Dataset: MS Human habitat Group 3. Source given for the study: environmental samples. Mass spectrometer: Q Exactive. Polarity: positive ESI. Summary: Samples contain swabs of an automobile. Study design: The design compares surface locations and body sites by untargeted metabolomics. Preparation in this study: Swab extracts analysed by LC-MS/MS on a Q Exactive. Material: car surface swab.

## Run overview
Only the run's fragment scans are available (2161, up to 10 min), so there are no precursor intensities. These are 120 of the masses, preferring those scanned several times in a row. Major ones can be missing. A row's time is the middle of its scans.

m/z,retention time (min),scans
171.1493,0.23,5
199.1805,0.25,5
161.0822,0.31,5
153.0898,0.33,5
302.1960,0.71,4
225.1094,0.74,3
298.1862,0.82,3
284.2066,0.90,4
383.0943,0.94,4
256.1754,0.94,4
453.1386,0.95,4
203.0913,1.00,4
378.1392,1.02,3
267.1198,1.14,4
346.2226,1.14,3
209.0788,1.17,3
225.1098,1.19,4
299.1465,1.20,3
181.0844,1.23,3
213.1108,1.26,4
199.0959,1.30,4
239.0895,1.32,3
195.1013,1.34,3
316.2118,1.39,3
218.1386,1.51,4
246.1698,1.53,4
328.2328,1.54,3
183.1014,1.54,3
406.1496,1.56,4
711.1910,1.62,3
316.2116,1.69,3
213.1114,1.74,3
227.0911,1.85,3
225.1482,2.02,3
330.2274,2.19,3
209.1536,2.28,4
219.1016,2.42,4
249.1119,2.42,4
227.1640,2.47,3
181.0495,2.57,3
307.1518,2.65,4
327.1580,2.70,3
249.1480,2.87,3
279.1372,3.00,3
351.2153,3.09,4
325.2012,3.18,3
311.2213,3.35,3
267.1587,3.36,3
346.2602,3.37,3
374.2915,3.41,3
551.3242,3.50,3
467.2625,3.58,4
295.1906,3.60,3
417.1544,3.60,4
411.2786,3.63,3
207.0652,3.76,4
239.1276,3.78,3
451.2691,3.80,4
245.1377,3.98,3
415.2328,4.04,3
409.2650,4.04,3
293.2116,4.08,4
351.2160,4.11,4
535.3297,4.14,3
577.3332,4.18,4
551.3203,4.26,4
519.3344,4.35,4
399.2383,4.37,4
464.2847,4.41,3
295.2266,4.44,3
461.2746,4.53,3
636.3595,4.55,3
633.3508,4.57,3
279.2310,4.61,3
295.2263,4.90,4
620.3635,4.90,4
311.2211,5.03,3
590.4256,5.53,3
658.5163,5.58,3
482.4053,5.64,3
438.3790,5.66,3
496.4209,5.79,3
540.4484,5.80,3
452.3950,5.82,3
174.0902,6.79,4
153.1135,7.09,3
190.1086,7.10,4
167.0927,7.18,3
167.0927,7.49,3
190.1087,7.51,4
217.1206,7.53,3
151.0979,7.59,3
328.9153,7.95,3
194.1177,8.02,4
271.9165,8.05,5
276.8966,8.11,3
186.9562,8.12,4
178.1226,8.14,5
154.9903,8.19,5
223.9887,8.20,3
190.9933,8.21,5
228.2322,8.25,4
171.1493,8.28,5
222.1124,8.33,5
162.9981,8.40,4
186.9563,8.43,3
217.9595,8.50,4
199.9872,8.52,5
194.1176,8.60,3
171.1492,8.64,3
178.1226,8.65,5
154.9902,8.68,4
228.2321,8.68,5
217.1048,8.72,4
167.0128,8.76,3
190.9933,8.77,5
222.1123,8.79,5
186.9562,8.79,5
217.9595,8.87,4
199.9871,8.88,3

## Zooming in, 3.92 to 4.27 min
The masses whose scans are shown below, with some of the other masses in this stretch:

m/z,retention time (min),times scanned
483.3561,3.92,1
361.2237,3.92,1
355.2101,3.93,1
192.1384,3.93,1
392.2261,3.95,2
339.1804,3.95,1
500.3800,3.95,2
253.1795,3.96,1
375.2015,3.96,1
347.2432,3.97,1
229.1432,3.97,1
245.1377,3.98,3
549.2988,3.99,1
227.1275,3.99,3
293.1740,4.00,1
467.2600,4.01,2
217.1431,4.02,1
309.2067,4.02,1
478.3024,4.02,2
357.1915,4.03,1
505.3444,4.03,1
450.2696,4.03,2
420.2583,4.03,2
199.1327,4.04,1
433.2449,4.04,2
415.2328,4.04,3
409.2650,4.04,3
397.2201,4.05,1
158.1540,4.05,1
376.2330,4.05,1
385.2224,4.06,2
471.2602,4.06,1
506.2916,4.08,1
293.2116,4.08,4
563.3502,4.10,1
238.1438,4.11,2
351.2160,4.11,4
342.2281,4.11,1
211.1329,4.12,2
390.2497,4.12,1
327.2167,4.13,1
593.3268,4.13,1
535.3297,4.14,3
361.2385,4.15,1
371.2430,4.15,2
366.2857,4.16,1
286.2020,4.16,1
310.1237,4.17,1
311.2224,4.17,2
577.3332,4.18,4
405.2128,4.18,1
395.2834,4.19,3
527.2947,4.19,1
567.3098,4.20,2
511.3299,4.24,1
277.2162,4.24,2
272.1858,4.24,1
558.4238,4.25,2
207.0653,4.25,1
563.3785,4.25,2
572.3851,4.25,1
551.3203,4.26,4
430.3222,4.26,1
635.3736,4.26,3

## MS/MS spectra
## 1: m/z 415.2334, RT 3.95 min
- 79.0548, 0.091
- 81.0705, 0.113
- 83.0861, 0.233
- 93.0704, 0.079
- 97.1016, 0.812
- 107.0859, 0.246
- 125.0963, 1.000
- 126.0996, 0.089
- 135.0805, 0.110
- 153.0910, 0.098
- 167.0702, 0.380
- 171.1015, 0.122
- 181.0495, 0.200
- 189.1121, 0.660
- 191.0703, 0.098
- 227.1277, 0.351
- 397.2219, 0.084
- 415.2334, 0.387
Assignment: Ion formula C21H35O8+; adduct and structure open. Confidence 0.94.
Peaks: 79.0548: C6H7+; 81.0705: C6H9+; 83.0861: C6H11+; 93.0704: C7H9+; 97.1016: C7H13+; 107.0859: C8H11+; 153.0910: C9H13O2+; 167.0702: C9H11O3+; 171.1015: C9H15O3+; 181.0495: C9H9O4+; 189.1121: C9H17O4+; 191.0703: C11H11O3+; 227.1277: C12H19O4+; 397.2219: C21H33O7+ loss of H2O; 415.2334: precursor

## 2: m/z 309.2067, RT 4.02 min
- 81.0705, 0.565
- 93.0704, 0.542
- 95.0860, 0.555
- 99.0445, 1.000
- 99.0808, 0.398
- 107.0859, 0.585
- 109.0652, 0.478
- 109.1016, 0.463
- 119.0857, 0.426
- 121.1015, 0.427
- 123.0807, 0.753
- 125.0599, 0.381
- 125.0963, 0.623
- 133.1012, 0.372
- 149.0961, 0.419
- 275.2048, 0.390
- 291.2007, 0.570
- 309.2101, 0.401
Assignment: Ion formula C18H29O4+; adduct and structure open. Confidence 1.00.
Peaks: 81.0705: C6H9+; 93.0704: C7H9+; 95.0860: C7H11+; 99.0445: C5H7O2+; 99.0808: C6H11O+; 107.0859: C8H11+; 109.0652: C7H9O+; 109.1016: C8H13+; 119.0857: C9H11+; 125.0599: C7H9O2+; 133.1012: C10H13+

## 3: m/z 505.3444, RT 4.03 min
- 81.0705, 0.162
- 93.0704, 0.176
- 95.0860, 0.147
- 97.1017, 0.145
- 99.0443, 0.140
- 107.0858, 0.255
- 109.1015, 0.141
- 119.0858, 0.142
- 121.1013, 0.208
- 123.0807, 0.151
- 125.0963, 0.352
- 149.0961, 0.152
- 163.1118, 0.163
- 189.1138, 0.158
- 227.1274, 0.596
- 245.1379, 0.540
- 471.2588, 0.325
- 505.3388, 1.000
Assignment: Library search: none. No formula scored well. Fragments with one fitting formula: 163.1118 C11H15O+, 119.0858 C9H11+, 109.1015 C8H13+, 107.0858 C8H11+, 99.0443 C5H7O2+, 97.1017 C7H13+, 95.0860 C7H11+, 93.0704 C7H9+, 81.0705 C6H9+.

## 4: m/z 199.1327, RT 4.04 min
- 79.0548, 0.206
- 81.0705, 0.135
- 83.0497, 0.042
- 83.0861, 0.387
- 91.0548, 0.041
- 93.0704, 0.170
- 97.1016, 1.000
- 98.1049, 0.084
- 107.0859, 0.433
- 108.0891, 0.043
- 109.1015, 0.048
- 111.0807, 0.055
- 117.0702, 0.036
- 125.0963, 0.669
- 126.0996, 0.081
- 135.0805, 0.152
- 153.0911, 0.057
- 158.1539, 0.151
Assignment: Ion formula C11H19O3+; adduct and structure open. Confidence 1.00.
Peaks: 79.0548: C6H7+; 81.0705: C6H9+; 83.0497: C5H7O+; 83.0861: C6H11+; 91.0548: C7H7+; 93.0704: C7H9+; 97.1016: C7H13+; 107.0859: C8H11+ loss of C3H8O3; 109.1015: C8H13+ loss of C3H6O3; 111.0807: C7H11O+ loss of C4H8O2; 153.0911: C9H13O2+ loss of C2H6O

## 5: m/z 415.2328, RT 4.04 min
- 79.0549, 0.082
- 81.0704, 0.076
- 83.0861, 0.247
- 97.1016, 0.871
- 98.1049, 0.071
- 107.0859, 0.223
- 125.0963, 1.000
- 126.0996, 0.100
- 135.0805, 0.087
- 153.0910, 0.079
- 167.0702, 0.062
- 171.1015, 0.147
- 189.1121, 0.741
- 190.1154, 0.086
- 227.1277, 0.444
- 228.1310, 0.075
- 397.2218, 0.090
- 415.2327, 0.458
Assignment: Ion formula C21H35O8+; adduct and structure open. Confidence 0.94.
Peaks: 79.0549: C6H7+; 81.0704: C6H9+; 83.0861: C6H11+; 97.1016: C7H13+; 107.0859: C8H11+; 153.0910: C9H13O2+; 167.0702: C9H11O3+; 171.1015: C9H15O3+; 189.1121: C9H17O4+; 227.1277: C12H19O4+; 397.2218: C21H33O7+ loss of H2O; 415.2327: precursor

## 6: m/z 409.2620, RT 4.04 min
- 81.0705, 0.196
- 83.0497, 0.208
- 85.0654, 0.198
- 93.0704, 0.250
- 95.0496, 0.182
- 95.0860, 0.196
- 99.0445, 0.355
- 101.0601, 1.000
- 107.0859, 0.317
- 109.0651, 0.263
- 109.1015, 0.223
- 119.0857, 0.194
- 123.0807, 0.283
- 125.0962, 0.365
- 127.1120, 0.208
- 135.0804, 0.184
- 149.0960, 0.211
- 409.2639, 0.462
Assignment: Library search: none. Candidate ion formulas, none certain: C20H41O6S+ 0.84. The first would be C20H40O6S as [M+H]+. Assuming C20H41O6S+: peaks explained: 127.1120 C8H15O+, 119.0857 C9H11+, 109.1015 C8H13+, 109.0651 C7H9O+, 107.0859 C8H11+, 101.0601 C5H9O2+, 99.0445 C5H7O2+, 95.0860 C7H11+, 95.0496 C6H7O+, 93.0704 C7H9+, 85.0654 C5H9O+, 83.0497 C5H7O+, 81.0705 C6H9+.

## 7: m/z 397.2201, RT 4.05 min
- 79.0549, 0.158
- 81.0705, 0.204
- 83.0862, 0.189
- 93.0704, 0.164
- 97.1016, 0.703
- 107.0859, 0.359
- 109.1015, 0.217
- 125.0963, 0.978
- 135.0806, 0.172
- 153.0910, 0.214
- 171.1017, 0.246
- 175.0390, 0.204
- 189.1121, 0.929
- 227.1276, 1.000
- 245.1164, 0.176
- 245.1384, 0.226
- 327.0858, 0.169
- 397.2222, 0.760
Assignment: Ion formula probably C21H33O7+. This ion alone may not settle the call. Confidence 0.63.
Peaks: 79.0549: C6H7+; 81.0705: C6H9+; 83.0862: C6H11+; 93.0704: C7H9+; 97.1016: C7H13+; 107.0859: C8H11+; 109.1015: C8H13+; 153.0910: C9H13O2+; 171.1017: C9H15O3+; 175.0390: C10H7O3+; 189.1121: C9H17O4+; 227.1276: C12H19O4+; 245.1384: C12H21O5+; 397.2222: precursor

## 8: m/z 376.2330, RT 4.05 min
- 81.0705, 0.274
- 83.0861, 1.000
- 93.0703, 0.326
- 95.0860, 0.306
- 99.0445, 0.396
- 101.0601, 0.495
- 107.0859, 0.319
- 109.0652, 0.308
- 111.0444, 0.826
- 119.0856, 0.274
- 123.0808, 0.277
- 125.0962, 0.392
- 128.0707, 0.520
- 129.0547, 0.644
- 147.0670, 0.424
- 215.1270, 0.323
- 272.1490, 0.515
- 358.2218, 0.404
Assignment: Ion formula probably C18H34NO7+. Confidence 0.65.
Peaks: 81.0705: C6H9+; 83.0861: C6H11+; 93.0703: C7H9+; 95.0860: C7H11+; 99.0445: C5H7O2+; 101.0601: C5H9O2+; 107.0859: C8H11+; 109.0652: C7H9O+; 111.0444: C6H7O2+; 119.0856: C9H11+; 128.0707: C6H10NO2+; 129.0547: C6H9O3+; 215.1270: C11H19O4+; 272.1490: C13H22NO5+; 358.2218: C18H32NO6+ loss of H2O

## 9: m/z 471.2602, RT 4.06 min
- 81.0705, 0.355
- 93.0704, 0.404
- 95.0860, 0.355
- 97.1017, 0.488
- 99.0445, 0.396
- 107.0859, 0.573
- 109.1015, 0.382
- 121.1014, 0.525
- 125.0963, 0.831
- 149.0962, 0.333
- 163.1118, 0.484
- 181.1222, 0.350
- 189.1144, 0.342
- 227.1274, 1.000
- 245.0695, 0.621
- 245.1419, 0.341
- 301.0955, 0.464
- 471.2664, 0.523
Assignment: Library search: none. No formula scored well. Fragments with one fitting formula: 163.1118 C11H15O+, 109.1015 C8H13+, 107.0859 C8H11+, 99.0445 C5H7O2+, 97.1017 C7H13+, 95.0860 C7H11+, 93.0704 C7H9+, 81.0705 C6H9+.

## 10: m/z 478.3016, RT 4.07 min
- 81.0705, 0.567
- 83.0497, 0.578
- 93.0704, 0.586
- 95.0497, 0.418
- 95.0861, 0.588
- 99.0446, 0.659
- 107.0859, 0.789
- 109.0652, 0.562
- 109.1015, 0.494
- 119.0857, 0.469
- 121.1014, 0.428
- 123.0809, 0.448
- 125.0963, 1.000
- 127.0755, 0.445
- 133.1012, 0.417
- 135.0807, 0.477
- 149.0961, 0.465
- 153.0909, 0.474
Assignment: Ion formula probably C23H44NO9+. Confidence 0.58.
Peaks: 81.0705: C6H9+; 83.0497: C5H7O+; 93.0704: C7H9+; 95.0497: C6H7O+; 95.0861: C7H11+; 99.0446: C5H7O2+; 107.0859: C8H11+; 109.0652: C7H9O+; 109.1015: C8H13+; 119.0857: C9H11+; 127.0755: C7H11O2+; 133.1012: C10H13+; 153.0909: C9H13O2+

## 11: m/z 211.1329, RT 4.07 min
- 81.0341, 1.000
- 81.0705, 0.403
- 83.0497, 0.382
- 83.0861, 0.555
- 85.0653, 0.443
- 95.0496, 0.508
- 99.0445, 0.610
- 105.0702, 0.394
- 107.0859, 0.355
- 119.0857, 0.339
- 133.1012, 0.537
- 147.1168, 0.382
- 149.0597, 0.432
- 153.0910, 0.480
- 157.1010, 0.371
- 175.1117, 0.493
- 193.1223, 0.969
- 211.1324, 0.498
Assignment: Ion formula C12H19O3+; adduct and structure open. Confidence 1.00.
Peaks: 81.0341: C5H5O+; 81.0705: C6H9+; 83.0497: C5H7O+; 83.0861: C6H11+; 85.0653: C5H9O+; 95.0496: C6H7O+; 99.0445: C5H7O2+; 105.0702: C8H9+; 107.0859: C8H11+; 119.0857: C9H11+ loss of C3H8O3; 133.1012: C10H13+ loss of C2H6O3; 147.1168: C11H15+ loss of CH2O2 + H2O; 149.0597: C9H9O2+; 153.0910: C9H13O2+ loss of C3H6O; 157.1010: C12H13+ loss of 3 H2O; 175.1117: C12H15O+ loss of 2 H2O; 193.1223: C12H17O2+ loss of H2O; 211.1324: precursor

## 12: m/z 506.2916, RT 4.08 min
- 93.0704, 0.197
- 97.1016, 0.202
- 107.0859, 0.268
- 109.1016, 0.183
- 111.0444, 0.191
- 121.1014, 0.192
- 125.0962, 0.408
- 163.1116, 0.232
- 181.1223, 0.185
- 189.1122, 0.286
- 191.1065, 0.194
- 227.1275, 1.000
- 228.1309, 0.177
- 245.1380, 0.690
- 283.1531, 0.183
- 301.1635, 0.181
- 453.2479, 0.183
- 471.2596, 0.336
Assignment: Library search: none. Candidate ion formulas, none certain: C28H44NO5S+ 0.11. Fragments with one fitting formula: 111.0444 C6H7O2+, 109.1016 C8H13+, 107.0859 C8H11+, 97.1016 C7H13+, 93.0704 C7H9+.

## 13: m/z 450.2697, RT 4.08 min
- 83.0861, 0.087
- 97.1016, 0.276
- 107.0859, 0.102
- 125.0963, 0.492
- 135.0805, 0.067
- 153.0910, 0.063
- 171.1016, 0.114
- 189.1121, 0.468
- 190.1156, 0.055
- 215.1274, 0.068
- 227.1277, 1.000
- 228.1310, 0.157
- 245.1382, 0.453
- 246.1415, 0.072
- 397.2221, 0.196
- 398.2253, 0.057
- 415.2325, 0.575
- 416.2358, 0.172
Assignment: Ion formula probably C21H40NO9+.
Peaks: 83.0861: C6H11+; 97.1016: C7H13+; 107.0859: C8H11+; 153.0910: C9H13O2+; 171.1016: C9H15O3+; 189.1121: C9H17O4+; 215.1274: C11H19O4+; 227.1277: C12H19O4+; 245.1382: C12H21O5+; 397.2221: C21H33O7+ loss of 2 H2O + NH3; 415.2325: C21H35O8+ loss of H2O + NH3

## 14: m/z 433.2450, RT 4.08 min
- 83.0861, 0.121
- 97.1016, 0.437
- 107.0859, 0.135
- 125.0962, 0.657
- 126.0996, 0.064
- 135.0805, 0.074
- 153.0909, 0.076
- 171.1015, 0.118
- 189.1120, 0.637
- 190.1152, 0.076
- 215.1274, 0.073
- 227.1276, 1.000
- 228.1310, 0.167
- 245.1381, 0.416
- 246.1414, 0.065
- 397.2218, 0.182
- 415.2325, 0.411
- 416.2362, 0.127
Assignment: Ion formula probably C21H37O9+.
Peaks: 83.0861: C6H11+; 97.1016: C7H13+; 107.0859: C8H11+; 153.0909: C9H13O2+; 171.1015: C9H15O3+; 189.1120: C9H17O4+; 215.1274: C11H19O4+; 227.1276: C12H19O4+; 245.1381: C12H21O5+; 397.2218: C21H33O7+ loss of 2 H2O; 415.2325: C21H35O8+ loss of H2O

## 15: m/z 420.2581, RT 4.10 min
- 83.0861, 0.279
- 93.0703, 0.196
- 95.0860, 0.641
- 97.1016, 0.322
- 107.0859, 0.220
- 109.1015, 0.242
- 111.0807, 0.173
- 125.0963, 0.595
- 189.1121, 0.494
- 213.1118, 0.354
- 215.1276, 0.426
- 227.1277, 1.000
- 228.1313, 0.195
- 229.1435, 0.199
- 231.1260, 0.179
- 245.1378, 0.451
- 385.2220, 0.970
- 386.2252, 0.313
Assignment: Ion formula probably C20H38NO8+.
Peaks: 83.0861: C6H11+; 93.0703: C7H9+; 95.0860: C7H11+; 97.1016: C7H13+; 107.0859: C8H11+; 109.1015: C8H13+; 111.0807: C7H11O+; 189.1121: C9H17O4+; 213.1118: C11H17O4+; 215.1276: C11H19O4+; 227.1277: C12H19O4+; 229.1435: C12H21O4+; 231.1260: C14H17NO2+•; 245.1378: C12H21O5+; 385.2220: C20H33O7+ loss of H2O + NH3

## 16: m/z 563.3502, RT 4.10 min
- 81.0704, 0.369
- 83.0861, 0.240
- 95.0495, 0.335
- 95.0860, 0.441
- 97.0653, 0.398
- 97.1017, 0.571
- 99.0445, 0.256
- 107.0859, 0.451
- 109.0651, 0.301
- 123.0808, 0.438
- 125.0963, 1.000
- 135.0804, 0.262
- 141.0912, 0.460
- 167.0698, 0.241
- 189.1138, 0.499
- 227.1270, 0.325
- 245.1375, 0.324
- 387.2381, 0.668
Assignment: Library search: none. No formula scored well. Fragments with one fitting formula: 141.0912 C8H13O2+, 109.0651 C7H9O+, 107.0859 C8H11+, 99.0445 C5H7O2+, 97.1017 C7H13+, 97.0653 C6H9O+, 95.0860 C7H11+, 95.0495 C6H7O+, 83.0861 C6H11+, 81.0704 C6H9+.

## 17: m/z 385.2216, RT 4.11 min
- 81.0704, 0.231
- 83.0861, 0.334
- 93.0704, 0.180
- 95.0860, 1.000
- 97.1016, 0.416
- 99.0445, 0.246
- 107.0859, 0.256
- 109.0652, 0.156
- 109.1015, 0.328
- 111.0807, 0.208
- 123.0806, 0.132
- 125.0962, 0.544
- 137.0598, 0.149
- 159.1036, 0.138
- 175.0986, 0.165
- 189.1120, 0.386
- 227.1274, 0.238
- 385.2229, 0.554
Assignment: Ion formula C20H33O7+; adduct and structure open. This ion alone may not settle the call. Confidence 0.91.
Peaks: 81.0704: C6H9+; 83.0861: C6H11+; 93.0704: C7H9+; 95.0860: C7H11+; 97.1016: C7H13+; 99.0445: C5H7O2+; 107.0859: C8H11+; 109.0652: C7H9O+; 109.1015: C8H13+; 111.0807: C7H11O+; 137.0598: C8H9O2+; 189.1120: C9H17O4+; 227.1274: C12H19O4+; 385.2229: precursor

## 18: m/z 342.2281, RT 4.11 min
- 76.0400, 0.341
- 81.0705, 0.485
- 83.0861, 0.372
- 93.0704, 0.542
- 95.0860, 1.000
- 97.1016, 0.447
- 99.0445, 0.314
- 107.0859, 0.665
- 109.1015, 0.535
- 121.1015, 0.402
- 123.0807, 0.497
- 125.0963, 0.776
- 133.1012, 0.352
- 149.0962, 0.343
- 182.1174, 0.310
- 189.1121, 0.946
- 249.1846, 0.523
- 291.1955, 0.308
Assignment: Ion formula probably C18H32NO5+. Confidence 0.74.
Peaks: 76.0400: C2H6NO2+; 81.0705: C6H9+; 83.0861: C6H11+; 93.0704: C7H9+; 95.0860: C7H11+; 97.1016: C7H13+; 99.0445: C5H7O2+; 107.0859: C8H11+; 109.1015: C8H13+; 133.1012: C10H13+; 182.1174: C10H16NO2+; 189.1121: C9H17O4+; 249.1846: C16H25O2+ loss of C2H7NO3

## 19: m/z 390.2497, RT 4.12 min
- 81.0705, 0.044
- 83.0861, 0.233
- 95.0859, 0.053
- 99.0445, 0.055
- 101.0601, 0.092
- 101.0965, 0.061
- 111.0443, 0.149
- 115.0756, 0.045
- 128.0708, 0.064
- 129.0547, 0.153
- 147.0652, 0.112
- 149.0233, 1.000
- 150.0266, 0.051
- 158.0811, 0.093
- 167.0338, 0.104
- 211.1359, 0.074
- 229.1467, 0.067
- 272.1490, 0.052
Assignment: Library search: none. No formula scored well. Fragments with one fitting formula: 158.0811 C7H12NO3+, 129.0547 C6H9O3+, 128.0708 C6H10NO2+, 111.0443 C6H7O2+, 101.0965 C6H13O+, 101.0601 C5H9O2+, 99.0445 C5H7O2+, 95.0859 C7H11+, 83.0861 C6H11+.

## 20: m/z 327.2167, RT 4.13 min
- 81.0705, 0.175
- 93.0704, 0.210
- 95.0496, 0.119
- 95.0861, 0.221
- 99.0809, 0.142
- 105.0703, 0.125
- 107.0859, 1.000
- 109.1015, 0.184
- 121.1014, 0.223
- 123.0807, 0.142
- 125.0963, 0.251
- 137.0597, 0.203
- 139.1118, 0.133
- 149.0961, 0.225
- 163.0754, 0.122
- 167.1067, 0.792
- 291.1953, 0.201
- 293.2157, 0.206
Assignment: C18H31O5+; most likely C18H30O5 as [M+H]+. No structure assigned. Confidence 0.93.
Peaks: 81.0705: C6H9+; 93.0704: C7H9+; 95.0496: C6H7O+; 95.0861: C7H11+; 99.0809: C6H11O+; 105.0703: C8H9+; 107.0859: C8H11+; 109.1015: C8H13+; 137.0597: C8H9O2+; 139.1118: C9H15O+; 163.0754: C10H11O2+; 167.1067: C10H15O2+; 291.1953: C18H27O3+ loss of 2 H2O

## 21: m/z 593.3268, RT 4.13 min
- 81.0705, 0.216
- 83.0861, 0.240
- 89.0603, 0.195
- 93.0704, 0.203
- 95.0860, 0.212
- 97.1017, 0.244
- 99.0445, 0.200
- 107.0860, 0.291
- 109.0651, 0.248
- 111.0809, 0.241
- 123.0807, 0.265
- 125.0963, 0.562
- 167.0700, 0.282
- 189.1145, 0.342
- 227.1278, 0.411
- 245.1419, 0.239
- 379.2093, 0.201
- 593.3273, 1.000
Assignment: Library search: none. Candidate ion formulas, none certain: C27H49N2O12+ 0.08. Fragments with one fitting formula: 111.0809 C7H11O+, 109.0651 C7H9O+, 107.0860 C8H11+, 99.0445 C5H7O2+, 97.1017 C7H13+, 95.0860 C7H11+, 93.0704 C7H9+, 89.0603 C4H9O2+, 83.0861 C6H11+, 81.0705 C6H9+.

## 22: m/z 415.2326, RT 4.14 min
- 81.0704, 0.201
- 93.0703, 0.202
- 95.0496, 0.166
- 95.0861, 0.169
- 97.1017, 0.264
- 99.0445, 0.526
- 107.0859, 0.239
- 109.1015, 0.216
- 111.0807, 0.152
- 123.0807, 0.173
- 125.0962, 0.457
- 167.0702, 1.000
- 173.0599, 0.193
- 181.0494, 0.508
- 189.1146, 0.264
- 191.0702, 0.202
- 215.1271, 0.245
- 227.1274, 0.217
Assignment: Ion formula probably C21H35O8+. This scan alone may not settle the call. Confidence 0.89.
Peaks: 81.0704: C6H9+; 93.0703: C7H9+; 95.0496: C6H7O+; 95.0861: C7H11+; 97.1017: C7H13+; 99.0445: C5H7O2+; 107.0859: C8H11+; 109.1015: C8H13+; 111.0807: C7H11O+; 167.0702: C9H11O3+; 173.0599: C11H9O2+; 181.0494: C9H9O4+; 191.0702: C11H11O3+; 215.1271: C11H19O4+; 227.1274: C12H19O4+

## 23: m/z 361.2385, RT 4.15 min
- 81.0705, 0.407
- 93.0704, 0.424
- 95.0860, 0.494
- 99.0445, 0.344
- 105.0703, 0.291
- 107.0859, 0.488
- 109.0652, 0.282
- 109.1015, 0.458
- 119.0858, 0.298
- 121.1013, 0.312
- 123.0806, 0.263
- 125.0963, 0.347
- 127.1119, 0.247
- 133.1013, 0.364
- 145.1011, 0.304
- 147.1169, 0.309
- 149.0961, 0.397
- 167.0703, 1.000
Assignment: Ion formula C22H33O4+; adduct and structure open. Confidence 0.99.
Peaks: 81.0705: C6H9+; 93.0704: C7H9+; 95.0860: C7H11+; 99.0445: C5H7O2+; 105.0703: C8H9+; 107.0859: C8H11+; 109.0652: C7H9O+; 109.1015: C8H13+; 119.0858: C9H11+; 127.1119: C8H15O+; 133.1013: C10H13+; 145.1011: C11H13+; 147.1169: C11H15+; 167.0703: C9H11O3+

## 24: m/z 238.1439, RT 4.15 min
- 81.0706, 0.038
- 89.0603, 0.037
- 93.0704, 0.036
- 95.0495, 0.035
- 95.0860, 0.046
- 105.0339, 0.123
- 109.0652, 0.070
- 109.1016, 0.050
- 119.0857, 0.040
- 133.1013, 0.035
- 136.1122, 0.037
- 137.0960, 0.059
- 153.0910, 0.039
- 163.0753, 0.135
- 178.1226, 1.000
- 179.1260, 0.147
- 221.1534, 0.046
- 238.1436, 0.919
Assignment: Ion formula C13H20NO3+; adduct and structure open. Confidence 1.00.
Peaks: 95.0860: C7H11+; 105.0339: C7H5O+; 109.0652: C7H9O+; 109.1016: C8H13+; 137.0960: C9H13O+; 163.0753: C10H11O2+ loss of C3H9NO; 178.1226: C11H16NO+ loss of C2H4O2; 238.1436: precursor

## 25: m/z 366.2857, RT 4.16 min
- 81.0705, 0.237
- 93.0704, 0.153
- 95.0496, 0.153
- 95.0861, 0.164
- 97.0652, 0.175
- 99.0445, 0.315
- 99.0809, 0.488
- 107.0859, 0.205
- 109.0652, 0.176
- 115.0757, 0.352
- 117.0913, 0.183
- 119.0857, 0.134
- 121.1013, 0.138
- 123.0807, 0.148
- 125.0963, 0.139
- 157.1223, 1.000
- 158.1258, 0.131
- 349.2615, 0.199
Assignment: C18H40NO6+; most likely C18H36O6 as [M+NH4]+. No structure assigned. Confidence 0.88.
Structure candidates for C18H36O6 [M+NH4]+, most likely first: CC1COC(C)COC(C)COC(C)COC(C)COC(C)CO1 (0.07); 1,5,9,13,17,21-hexaoxacyclotetracosane, C1COCCCOCCCOCCCOCCCOCCCOC1 (0.04); C=CCOCC(C)OCC(C)OCC(C)OCC(C)OCC(C)O (0.04); not listed (0.85)
Peaks: 81.0705: C6H9+; 93.0704: C7H9+; 95.0496: C6H7O+; 95.0861: C7H11+; 97.0652: C6H9O+; 99.0445: C5H7O2+; 99.0809: C6H11O+; 107.0859: C8H11+; 109.0652: C7H9O+; 115.0757: C6H11O2+; 117.0913: C6H13O2+; 119.0857: C9H11+; 157.1223: C9H17O2+

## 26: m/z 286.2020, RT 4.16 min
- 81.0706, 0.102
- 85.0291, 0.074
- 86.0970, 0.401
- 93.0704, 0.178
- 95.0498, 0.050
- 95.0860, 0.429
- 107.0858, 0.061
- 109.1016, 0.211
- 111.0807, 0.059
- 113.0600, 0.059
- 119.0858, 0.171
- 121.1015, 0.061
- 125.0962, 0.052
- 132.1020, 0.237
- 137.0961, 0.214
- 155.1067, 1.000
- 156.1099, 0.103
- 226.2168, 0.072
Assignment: Ion formula C15H28NO4+; adduct and structure open. Confidence 1.00.
Peaks: 81.0706: C6H9+; 85.0291: C4H5O2+; 86.0970: C5H12N+; 93.0704: C7H9+; 95.0498: C6H7O+; 95.0860: C7H11+; 107.0858: C8H11+; 109.1016: C8H13+; 111.0807: C7H11O+; 113.0600: C6H9O2+; 119.0858: C9H11+; 132.1020: C6H14NO2+; 137.0961: C9H13O+; 155.1067: C9H15O2+

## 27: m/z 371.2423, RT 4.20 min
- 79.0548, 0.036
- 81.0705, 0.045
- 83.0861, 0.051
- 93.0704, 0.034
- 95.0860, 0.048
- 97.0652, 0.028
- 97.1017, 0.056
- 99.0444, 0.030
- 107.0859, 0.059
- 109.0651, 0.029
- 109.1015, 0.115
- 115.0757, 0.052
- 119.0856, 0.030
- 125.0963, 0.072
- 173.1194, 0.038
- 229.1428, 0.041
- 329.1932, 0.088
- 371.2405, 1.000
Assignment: Ion formula probably C18H36NaO6+. This scan alone may not settle the call. Confidence 0.84.
Peaks: 79.0548: C6H7+; 81.0705: C6H9+; 83.0861: C6H11+; 93.0704: C7H9+; 95.0860: C7H11+; 97.0652: C6H9O+; 97.1017: C7H13+; 99.0444: C5H7O2+; 107.0859: C8H11+; 109.0651: C7H9O+; 109.1015: C8H13+; 115.0757: C6H11O2+; 119.0856: C9H11+; 229.1428: C12H21O4+; 329.1932: C15H30NaO6+ loss of C3H6; 371.2405: precursor

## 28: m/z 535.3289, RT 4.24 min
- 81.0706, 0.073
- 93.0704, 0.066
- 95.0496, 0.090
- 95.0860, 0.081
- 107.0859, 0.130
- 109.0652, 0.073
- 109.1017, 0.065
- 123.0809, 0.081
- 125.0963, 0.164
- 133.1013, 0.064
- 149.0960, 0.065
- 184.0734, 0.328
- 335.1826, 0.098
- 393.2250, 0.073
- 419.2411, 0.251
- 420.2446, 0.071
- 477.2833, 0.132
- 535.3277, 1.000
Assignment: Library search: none. No formula scored well. Fragments with one fitting formula: 133.1013 C10H13+, 109.1017 C8H13+, 109.0652 C7H9O+, 107.0859 C8H11+, 95.0860 C7H11+, 95.0496 C6H7O+, 93.0704 C7H9+, 81.0706 C6H9+.

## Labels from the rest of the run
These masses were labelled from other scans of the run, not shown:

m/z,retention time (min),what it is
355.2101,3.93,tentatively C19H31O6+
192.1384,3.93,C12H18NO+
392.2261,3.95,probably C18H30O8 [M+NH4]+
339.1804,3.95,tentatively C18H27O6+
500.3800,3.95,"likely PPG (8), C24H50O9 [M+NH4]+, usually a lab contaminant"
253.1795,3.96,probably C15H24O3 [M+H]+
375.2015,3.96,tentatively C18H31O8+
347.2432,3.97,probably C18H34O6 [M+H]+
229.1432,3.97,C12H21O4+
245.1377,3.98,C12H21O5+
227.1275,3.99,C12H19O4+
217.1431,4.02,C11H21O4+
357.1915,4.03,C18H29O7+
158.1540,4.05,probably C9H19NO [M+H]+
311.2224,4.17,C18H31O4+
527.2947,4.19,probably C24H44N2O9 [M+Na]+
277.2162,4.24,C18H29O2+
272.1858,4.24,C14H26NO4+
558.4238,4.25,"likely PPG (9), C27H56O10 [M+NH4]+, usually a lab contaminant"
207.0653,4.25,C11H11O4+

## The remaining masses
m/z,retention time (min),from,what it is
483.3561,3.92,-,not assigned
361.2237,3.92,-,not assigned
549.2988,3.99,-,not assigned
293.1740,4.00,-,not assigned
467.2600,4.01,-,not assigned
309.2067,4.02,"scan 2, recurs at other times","C18H29O4+ (perhaps background, or a peak's tail)"
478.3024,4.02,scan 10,tentatively C23H44NO9+
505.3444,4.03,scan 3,not assigned
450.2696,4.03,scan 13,tentatively C21H40NO9+
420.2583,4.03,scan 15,tentatively C20H38NO8+
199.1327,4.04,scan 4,C11H19O3+
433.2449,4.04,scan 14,tentatively C21H37O9+
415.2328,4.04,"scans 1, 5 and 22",C21H35O8+
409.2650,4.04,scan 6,not assigned
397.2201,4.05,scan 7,tentatively C21H33O7+
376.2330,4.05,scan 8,tentatively C18H34NO7+
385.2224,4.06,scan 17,probably C20H33O7+
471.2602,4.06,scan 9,not assigned
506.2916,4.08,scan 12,not assigned
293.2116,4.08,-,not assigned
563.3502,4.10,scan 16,not assigned
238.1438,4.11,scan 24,C13H20NO3+
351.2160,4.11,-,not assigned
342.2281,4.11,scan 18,tentatively C18H32NO5+
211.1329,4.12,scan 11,C12H19O3+
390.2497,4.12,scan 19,not assigned
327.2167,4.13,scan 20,probably C18H30O5 [M+H]+
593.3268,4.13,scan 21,not assigned
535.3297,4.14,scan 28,not assigned
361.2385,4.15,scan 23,C22H33O4+
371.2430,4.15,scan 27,tentatively C18H36NaO6+
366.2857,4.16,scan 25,probably C18H36O6 [M+NH4]+
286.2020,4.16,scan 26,C15H28NO4+
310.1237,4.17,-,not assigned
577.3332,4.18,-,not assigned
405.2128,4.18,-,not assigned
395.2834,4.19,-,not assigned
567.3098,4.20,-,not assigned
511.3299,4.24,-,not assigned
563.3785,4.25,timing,"probably [M+Na]+ of the molecule that gives 558.4238 (likely PPG (9)), usually a lab contaminant"
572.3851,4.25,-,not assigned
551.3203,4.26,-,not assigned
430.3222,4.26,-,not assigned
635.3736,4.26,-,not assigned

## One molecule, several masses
- At 4.25 min, 2 masses probably come from one molecule, likely PPG (9) (C27H56O10), usually a lab contaminant: 558.4238 [M+NH4]+ and 563.3785 [M+Na]+.